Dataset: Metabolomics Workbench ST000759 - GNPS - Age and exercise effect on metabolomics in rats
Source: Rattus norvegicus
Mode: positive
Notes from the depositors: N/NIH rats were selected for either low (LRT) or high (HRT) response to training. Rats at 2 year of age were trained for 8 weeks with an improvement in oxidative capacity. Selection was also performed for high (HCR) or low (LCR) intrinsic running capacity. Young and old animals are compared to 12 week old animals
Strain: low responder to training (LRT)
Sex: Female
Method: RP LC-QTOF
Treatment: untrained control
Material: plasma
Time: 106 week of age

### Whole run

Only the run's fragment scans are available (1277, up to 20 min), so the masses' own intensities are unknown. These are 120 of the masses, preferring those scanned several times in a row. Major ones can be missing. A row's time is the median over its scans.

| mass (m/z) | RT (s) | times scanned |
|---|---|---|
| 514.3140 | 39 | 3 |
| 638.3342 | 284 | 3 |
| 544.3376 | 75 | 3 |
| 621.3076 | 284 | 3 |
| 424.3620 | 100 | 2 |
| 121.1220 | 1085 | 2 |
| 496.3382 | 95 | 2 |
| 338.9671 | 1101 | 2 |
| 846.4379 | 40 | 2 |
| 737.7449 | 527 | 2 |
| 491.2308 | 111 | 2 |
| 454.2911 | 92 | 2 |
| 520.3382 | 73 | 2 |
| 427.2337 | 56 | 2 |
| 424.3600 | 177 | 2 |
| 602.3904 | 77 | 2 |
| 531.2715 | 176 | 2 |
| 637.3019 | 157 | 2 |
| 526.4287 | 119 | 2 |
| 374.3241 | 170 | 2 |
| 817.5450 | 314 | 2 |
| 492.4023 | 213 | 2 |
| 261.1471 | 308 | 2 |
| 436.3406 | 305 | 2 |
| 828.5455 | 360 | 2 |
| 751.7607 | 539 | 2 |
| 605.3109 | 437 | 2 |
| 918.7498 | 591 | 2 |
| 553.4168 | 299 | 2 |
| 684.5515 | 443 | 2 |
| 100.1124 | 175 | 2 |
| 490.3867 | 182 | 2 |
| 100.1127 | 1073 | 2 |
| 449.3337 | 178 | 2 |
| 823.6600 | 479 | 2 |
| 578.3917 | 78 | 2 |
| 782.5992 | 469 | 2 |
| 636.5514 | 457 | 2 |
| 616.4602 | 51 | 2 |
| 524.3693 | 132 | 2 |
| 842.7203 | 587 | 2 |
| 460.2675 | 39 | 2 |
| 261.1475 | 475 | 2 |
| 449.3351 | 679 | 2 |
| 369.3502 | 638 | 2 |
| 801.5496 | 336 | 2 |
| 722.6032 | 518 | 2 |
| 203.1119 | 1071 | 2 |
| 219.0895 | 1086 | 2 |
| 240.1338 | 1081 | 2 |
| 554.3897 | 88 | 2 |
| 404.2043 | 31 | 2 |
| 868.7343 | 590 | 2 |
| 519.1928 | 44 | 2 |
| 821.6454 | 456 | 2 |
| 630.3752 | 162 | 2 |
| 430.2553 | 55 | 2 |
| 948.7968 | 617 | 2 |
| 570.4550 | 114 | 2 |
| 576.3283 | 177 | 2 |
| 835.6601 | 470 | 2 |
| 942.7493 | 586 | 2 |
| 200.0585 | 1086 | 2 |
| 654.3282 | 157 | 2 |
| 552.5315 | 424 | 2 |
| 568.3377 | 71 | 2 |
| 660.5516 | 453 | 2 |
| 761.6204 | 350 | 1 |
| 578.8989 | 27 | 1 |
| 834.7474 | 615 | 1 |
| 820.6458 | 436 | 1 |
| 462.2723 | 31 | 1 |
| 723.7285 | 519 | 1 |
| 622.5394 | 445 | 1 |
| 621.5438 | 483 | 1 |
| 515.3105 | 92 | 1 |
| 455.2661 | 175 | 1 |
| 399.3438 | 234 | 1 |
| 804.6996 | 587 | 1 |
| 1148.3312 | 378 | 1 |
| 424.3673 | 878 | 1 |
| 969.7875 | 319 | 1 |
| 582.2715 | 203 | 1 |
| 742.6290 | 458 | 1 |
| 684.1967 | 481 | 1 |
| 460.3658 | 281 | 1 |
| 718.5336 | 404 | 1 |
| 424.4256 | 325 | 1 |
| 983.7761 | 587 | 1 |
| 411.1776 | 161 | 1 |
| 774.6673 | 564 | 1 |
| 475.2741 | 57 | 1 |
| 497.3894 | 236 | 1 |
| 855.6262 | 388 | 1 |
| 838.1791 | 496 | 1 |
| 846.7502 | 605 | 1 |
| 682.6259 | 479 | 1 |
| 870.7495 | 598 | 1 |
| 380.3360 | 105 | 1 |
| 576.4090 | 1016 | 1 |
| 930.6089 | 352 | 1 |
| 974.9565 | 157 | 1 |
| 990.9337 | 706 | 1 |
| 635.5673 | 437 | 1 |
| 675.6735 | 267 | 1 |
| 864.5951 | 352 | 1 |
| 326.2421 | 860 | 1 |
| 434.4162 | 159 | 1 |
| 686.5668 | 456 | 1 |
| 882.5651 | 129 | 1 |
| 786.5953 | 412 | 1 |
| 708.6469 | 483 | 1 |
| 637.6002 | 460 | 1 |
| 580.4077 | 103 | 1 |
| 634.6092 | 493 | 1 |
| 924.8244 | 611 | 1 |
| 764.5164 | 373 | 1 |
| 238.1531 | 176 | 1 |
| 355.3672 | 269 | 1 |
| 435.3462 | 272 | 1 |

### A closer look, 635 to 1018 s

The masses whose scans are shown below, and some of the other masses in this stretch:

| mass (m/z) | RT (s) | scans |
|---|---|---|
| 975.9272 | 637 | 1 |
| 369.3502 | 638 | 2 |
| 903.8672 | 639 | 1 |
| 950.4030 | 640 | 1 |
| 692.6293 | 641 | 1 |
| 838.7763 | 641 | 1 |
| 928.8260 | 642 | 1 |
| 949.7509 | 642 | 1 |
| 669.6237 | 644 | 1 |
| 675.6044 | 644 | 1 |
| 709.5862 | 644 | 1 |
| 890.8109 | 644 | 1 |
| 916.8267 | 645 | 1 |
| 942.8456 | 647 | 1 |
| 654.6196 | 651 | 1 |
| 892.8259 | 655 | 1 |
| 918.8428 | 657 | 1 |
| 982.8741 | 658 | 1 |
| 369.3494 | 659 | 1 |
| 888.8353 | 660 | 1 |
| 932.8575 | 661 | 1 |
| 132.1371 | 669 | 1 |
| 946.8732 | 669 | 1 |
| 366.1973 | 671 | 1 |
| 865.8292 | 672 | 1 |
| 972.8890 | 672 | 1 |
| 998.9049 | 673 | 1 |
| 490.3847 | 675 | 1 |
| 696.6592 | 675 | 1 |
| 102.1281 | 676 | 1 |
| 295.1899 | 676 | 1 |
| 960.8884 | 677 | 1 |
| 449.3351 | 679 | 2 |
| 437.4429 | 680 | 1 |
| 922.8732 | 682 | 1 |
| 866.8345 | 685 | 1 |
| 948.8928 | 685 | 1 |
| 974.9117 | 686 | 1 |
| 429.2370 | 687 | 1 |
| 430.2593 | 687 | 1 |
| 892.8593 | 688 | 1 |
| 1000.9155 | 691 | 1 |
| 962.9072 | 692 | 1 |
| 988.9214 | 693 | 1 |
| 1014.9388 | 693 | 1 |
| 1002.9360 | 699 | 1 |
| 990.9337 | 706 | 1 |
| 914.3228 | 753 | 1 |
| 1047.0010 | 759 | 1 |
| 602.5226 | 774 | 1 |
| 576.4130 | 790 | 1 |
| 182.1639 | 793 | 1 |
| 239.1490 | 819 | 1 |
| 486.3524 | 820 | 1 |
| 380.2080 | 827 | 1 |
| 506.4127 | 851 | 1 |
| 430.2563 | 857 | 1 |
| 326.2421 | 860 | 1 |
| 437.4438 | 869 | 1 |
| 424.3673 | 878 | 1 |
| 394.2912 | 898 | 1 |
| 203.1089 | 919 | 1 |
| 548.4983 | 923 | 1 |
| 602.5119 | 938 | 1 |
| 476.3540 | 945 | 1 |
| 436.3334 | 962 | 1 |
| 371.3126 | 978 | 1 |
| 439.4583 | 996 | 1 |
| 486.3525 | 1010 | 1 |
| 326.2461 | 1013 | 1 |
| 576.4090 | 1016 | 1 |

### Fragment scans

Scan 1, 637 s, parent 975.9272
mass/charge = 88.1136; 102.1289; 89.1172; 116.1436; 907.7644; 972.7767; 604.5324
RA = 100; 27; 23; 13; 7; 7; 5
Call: Small ions: 116.1436 C7H18N+, 102.1289 C6H16N+.

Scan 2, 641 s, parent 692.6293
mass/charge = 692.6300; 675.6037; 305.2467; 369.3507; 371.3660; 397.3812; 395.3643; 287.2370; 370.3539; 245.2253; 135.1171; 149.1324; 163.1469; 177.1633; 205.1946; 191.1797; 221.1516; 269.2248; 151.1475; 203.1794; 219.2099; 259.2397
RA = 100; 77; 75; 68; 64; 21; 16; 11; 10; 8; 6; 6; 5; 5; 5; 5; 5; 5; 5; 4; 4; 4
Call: CE 20:3, C47H78O2, [M+NH4]+; cholesteryl ester by its class-specific fragments.
Fragment ions: m/z 135.1171 C10H15+ | m/z 149.1324 C11H17+ | m/z 151.1475 C11H19+ | m/z 177.1633 C13H21+ | m/z 191.1797 C14H23+ | m/z 203.1794 C15H23+ | m/z 205.1946 C15H25+ | m/z 219.2099 C16H27+ | m/z 245.2253 C18H29+ | m/z 287.2370 C20H31O+ | m/z 305.2467 C20H33O2+ | m/z 369.3507 C27H45+ | m/z 371.3660 C27H47+ | m/z 397.3812 C29H49+ | m/z 692.6300 C47H82NO2+ precursor

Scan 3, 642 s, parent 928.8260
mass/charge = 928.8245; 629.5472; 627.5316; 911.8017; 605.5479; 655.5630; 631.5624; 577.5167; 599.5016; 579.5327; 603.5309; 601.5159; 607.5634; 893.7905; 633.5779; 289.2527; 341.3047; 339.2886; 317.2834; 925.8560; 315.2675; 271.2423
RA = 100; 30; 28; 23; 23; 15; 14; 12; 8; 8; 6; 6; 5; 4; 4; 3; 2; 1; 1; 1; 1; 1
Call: triacylglycerol; TG 56:4; C59H106O6; [M+NH4]+.
Fragment ions: m/z 289.2527 C20H33O+ | m/z 317.2834 C22H37O+ | m/z 339.2886 C21H39O3+ | m/z 341.3047 C21H41O3+ | m/z 577.5167 C37H69O4+ | m/z 579.5327 C37H71O4+ | m/z 599.5016 C39H67O4+ | m/z 605.5479 C39H73O4+ | m/z 607.5634 C39H75O4+ | m/z 627.5316 C41H71O4+ | m/z 629.5472 C41H73O4+ | m/z 655.5630 C43H75O4+ | m/z 911.8017 C59H107O6+ (NH3 lost) | m/z 928.8245 C59H110NO6+ precursor

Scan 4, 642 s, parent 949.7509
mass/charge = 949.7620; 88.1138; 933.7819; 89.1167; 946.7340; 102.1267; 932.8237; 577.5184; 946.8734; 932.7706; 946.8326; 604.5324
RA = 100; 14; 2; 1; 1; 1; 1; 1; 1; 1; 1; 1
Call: Comes out with scan 3, and the two masses fit one molecule, C59H106O6, as [M+NH4]+ there and [M+K]+ here. The ion is then C59H106KO6+.

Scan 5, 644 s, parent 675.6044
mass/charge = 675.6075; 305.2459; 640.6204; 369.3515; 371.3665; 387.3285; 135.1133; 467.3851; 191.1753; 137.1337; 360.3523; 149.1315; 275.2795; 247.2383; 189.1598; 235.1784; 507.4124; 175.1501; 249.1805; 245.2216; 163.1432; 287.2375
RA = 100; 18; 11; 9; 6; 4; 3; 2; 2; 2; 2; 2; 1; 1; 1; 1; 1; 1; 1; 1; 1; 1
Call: Elutes with scan 2, and the two masses fit one molecule, C47H78O2, as [M+NH4]+ there and [M+H]+ here. So this ion is probably C47H79O2+.

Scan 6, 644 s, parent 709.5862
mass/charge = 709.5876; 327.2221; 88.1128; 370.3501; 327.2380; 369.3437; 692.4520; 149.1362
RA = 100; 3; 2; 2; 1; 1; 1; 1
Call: Ion formula C48H78NaO2+; adduct and structure open. This ion alone may not settle the call.

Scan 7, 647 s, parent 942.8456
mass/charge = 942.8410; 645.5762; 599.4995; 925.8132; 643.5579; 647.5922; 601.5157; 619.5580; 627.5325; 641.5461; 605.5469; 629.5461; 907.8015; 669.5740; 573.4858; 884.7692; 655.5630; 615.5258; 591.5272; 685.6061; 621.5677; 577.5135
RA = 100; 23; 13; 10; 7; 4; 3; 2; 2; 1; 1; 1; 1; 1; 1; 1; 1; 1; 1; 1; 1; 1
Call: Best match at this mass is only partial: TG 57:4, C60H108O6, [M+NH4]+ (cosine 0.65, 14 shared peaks).

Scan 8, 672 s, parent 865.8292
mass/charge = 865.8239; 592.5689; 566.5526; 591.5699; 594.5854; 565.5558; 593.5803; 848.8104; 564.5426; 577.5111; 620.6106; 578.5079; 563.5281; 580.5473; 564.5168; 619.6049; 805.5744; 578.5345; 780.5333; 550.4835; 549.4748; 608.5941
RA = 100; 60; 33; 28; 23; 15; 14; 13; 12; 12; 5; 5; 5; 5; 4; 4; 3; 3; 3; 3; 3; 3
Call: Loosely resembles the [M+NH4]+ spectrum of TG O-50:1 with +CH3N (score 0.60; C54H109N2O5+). Losses from the precursor: NH3 to 848.8104.

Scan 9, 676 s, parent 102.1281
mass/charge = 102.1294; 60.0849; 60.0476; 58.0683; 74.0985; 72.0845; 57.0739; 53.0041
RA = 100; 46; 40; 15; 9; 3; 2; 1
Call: Best ion formula, uncertain: C6H16N+. Much of the strong signal is not assigned to this ion.

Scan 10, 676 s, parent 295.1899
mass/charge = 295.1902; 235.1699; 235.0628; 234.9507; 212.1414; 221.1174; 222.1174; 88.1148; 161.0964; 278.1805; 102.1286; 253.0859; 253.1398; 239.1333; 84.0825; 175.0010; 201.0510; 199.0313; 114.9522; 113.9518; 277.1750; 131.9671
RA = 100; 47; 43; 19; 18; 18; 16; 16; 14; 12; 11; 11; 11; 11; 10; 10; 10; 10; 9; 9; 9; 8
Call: Losses from the precursor: C2H4O2 to 235.1699. Small ions: 102.1286 C6H16N+.

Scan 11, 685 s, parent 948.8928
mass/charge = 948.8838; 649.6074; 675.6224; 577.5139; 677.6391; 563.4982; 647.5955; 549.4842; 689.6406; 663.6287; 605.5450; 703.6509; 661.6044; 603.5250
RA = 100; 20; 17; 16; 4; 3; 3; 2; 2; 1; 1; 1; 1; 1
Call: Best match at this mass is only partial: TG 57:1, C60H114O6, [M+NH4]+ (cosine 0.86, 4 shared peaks).

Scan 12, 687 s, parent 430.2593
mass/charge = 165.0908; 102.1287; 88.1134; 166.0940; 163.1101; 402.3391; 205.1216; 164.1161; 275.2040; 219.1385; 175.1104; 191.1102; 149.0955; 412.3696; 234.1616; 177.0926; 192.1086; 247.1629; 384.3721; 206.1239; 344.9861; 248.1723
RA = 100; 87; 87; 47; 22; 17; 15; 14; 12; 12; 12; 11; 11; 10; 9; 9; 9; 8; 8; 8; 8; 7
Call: Small ions: 102.1287 C6H16N+.

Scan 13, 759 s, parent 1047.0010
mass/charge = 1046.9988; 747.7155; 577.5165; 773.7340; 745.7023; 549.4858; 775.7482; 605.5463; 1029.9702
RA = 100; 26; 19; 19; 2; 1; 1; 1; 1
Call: Best ion formula, uncertain: C67H132NO6+. (p = 0.81).
Fragment ions: m/z 577.5165 C37H69O4+ | m/z 1046.9988 C67H132NO6+ precursor

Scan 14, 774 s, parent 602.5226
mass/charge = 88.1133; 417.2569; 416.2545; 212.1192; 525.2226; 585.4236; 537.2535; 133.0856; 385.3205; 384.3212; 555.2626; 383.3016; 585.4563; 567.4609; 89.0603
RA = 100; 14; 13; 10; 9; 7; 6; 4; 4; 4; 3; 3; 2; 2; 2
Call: Formula candidates: C37H68N3O3+ 0.10. Small ions: 88.1133 C5H14N+.

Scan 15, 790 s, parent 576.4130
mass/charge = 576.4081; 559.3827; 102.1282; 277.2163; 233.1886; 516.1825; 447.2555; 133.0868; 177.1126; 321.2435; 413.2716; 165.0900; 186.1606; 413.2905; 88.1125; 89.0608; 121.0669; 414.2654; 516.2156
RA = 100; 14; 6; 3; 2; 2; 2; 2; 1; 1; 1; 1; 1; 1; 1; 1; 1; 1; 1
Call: Small ions: 133.0868 C6H13O3+, 102.1282 C6H16N+, 89.0608 C4H9O2+, 88.1125 C5H14N+.

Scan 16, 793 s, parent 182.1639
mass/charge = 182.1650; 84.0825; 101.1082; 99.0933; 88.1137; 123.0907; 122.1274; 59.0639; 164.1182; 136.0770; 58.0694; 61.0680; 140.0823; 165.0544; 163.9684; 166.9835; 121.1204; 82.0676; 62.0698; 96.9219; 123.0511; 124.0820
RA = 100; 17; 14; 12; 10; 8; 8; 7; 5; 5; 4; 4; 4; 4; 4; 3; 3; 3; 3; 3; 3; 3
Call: Best ion formula, uncertain: C10H20N3+. The call may need more than this one scan.

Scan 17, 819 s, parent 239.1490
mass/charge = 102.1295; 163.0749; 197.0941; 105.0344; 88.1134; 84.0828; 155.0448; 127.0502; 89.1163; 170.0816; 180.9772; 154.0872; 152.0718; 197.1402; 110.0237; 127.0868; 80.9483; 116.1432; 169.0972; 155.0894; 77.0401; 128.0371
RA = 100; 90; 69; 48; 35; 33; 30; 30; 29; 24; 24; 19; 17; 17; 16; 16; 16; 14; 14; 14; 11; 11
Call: Losses from the precursor: C2H2O to 197.1402. Small ions: 127.0502 C5H7N2O2+, 116.1432 C7H18N+, 110.0237 C5H4NO2+.

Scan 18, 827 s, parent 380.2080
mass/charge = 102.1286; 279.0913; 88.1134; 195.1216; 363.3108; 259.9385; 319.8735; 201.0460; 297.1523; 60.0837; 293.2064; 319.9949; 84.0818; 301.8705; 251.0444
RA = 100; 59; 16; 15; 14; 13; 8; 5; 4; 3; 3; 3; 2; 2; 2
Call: Formula candidates: C17H34NO6S+ 0.12. Small ions: 102.1286 C6H16N+.

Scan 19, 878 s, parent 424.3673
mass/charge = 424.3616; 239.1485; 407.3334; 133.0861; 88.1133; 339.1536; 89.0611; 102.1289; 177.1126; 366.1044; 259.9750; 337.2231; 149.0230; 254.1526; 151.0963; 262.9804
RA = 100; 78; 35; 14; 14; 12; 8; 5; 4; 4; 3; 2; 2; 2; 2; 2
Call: Small ions: 102.1289 C6H16N+, 88.1133 C5H14N+.

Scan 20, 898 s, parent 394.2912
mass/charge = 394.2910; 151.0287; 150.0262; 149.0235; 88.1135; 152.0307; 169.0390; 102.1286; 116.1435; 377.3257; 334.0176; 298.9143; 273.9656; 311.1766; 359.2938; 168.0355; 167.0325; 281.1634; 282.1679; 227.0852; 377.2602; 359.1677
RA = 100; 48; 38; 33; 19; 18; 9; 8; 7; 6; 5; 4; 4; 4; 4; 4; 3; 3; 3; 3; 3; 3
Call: Small ions: 116.1435 C7H18N+, 102.1286 C6H16N+.

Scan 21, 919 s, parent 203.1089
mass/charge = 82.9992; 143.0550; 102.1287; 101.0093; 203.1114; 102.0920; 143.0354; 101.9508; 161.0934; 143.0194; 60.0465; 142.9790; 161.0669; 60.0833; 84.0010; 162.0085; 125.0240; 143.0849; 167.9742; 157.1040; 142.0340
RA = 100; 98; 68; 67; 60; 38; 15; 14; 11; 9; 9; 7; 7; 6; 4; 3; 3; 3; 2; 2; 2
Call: No annotation.

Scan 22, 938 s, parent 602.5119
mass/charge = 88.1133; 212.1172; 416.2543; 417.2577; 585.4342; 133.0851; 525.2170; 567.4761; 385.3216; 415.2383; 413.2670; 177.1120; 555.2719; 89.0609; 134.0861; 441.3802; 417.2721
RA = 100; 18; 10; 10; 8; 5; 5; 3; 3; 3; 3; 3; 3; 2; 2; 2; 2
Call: Formula candidates: C38H68NO4+ 0.41. Small ions: 88.1133 C5H14N+.

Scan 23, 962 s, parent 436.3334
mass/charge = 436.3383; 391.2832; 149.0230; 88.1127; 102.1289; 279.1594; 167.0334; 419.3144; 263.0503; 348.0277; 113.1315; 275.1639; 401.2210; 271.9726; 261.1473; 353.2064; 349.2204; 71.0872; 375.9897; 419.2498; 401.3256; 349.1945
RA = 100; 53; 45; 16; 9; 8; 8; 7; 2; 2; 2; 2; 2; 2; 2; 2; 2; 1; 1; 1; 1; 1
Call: Small ions: 102.1289 C6H16N+, 88.1127 C5H14N+.

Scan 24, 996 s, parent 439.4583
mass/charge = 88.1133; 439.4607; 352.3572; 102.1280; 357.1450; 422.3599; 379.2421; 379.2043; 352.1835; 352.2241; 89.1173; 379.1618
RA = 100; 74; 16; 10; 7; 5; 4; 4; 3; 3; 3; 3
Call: Best ion formula, uncertain: C28H59N2O+. A better scan would help confirm this. (p = 0.70).
Fragment ions: m/z 88.1133 C5H14N+ | m/z 102.1280 C6H16N+ | m/z 352.3572 C23H46NO+ (C5H13N lost) | m/z 439.4607 C28H59N2O+ precursor

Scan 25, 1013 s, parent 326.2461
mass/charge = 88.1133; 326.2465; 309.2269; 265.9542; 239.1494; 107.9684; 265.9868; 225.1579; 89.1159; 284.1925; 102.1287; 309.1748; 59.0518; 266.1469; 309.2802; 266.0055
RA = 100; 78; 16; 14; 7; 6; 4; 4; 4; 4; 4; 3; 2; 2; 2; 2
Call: Formula candidates: C22H32NO+ 0.32. Small ions: 88.1133 C5H14N+.

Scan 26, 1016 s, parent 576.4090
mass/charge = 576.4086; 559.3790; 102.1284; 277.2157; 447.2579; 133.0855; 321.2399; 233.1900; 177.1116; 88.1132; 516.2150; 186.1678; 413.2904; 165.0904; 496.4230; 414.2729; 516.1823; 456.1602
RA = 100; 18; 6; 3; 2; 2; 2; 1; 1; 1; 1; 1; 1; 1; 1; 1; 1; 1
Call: Ion formula C30H58NO9+; adduct and structure open.

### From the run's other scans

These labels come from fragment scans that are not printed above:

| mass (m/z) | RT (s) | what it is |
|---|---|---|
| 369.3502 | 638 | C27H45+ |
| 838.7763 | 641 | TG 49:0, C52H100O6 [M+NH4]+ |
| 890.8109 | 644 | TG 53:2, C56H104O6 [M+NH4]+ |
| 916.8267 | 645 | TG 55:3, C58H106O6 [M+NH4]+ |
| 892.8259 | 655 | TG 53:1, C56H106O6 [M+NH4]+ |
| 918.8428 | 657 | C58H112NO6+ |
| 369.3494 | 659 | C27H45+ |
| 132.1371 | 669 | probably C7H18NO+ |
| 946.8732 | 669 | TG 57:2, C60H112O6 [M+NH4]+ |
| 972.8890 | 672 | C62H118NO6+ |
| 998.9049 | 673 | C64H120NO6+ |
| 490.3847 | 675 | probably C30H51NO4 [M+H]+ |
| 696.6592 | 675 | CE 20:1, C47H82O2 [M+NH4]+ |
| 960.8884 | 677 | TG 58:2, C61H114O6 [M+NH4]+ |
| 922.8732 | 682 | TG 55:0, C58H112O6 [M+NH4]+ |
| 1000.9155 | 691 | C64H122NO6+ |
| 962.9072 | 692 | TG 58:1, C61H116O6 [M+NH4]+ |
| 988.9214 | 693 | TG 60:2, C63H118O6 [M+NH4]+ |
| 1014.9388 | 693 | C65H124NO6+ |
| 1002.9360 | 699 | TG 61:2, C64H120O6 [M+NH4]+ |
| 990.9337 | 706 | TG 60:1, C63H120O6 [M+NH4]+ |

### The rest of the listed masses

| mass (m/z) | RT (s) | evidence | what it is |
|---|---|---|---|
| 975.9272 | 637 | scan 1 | not assigned |
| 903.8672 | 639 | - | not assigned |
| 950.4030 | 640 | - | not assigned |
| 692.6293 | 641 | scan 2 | CE 20:3, C47H78O2 [M+NH4]+ |
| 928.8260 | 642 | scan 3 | TG 56:4, C59H106O6 [M+NH4]+ |
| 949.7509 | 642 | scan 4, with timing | probably [M+K]+ of the molecule that gives 928.8260 (TG 56:4) |
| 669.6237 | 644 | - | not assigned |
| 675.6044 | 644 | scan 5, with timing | probably [M+H]+ of the molecule that gives 692.6293 (CE 20:3) |
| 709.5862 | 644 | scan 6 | probably C48H78NaO2+ |
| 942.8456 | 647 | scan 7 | not assigned |
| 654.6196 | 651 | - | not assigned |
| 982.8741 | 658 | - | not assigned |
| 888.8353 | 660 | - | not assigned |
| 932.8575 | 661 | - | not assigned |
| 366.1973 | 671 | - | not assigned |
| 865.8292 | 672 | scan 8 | not assigned |
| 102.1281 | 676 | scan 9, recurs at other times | tentatively C6H16N+ (the spectrum may be mixed) (perhaps background, or a peak's tail) |
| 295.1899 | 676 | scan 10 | not assigned |
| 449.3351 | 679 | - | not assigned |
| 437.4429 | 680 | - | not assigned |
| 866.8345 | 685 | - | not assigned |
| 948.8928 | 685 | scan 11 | not assigned |
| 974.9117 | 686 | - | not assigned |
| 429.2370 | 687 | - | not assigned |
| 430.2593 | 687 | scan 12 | not assigned |
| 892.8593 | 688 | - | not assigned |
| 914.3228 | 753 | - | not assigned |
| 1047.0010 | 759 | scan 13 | tentatively C67H132NO6+ |
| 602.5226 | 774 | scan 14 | not assigned |
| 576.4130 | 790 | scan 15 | not assigned |
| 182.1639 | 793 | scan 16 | tentatively C10H20N3+ |
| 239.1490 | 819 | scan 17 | not assigned |
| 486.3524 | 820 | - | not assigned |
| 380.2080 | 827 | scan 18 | not assigned |
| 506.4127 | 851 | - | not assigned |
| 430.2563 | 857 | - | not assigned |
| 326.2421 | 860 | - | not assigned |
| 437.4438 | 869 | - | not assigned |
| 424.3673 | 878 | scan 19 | not assigned |
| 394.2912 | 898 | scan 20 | not assigned |
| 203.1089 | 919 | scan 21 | not assigned |
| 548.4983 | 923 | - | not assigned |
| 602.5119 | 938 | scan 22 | not assigned |
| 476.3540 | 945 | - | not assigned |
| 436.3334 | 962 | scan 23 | not assigned |
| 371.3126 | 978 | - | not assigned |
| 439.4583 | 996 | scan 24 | tentatively C28H59N2O+ |
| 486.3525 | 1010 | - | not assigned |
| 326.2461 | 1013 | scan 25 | not assigned |
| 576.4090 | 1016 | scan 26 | probably C30H58NO9+ |

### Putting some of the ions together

- At 641 s, 2 masses probably come from one molecule, CE 20:3 (C47H78O2): 692.6293 [M+NH4]+ and 675.6044 [M+H]+.
- At 642 s, 2 masses probably come from one molecule, TG 56:4 (C59H106O6): 928.8260 [M+NH4]+ and 949.7509 [M+K]+.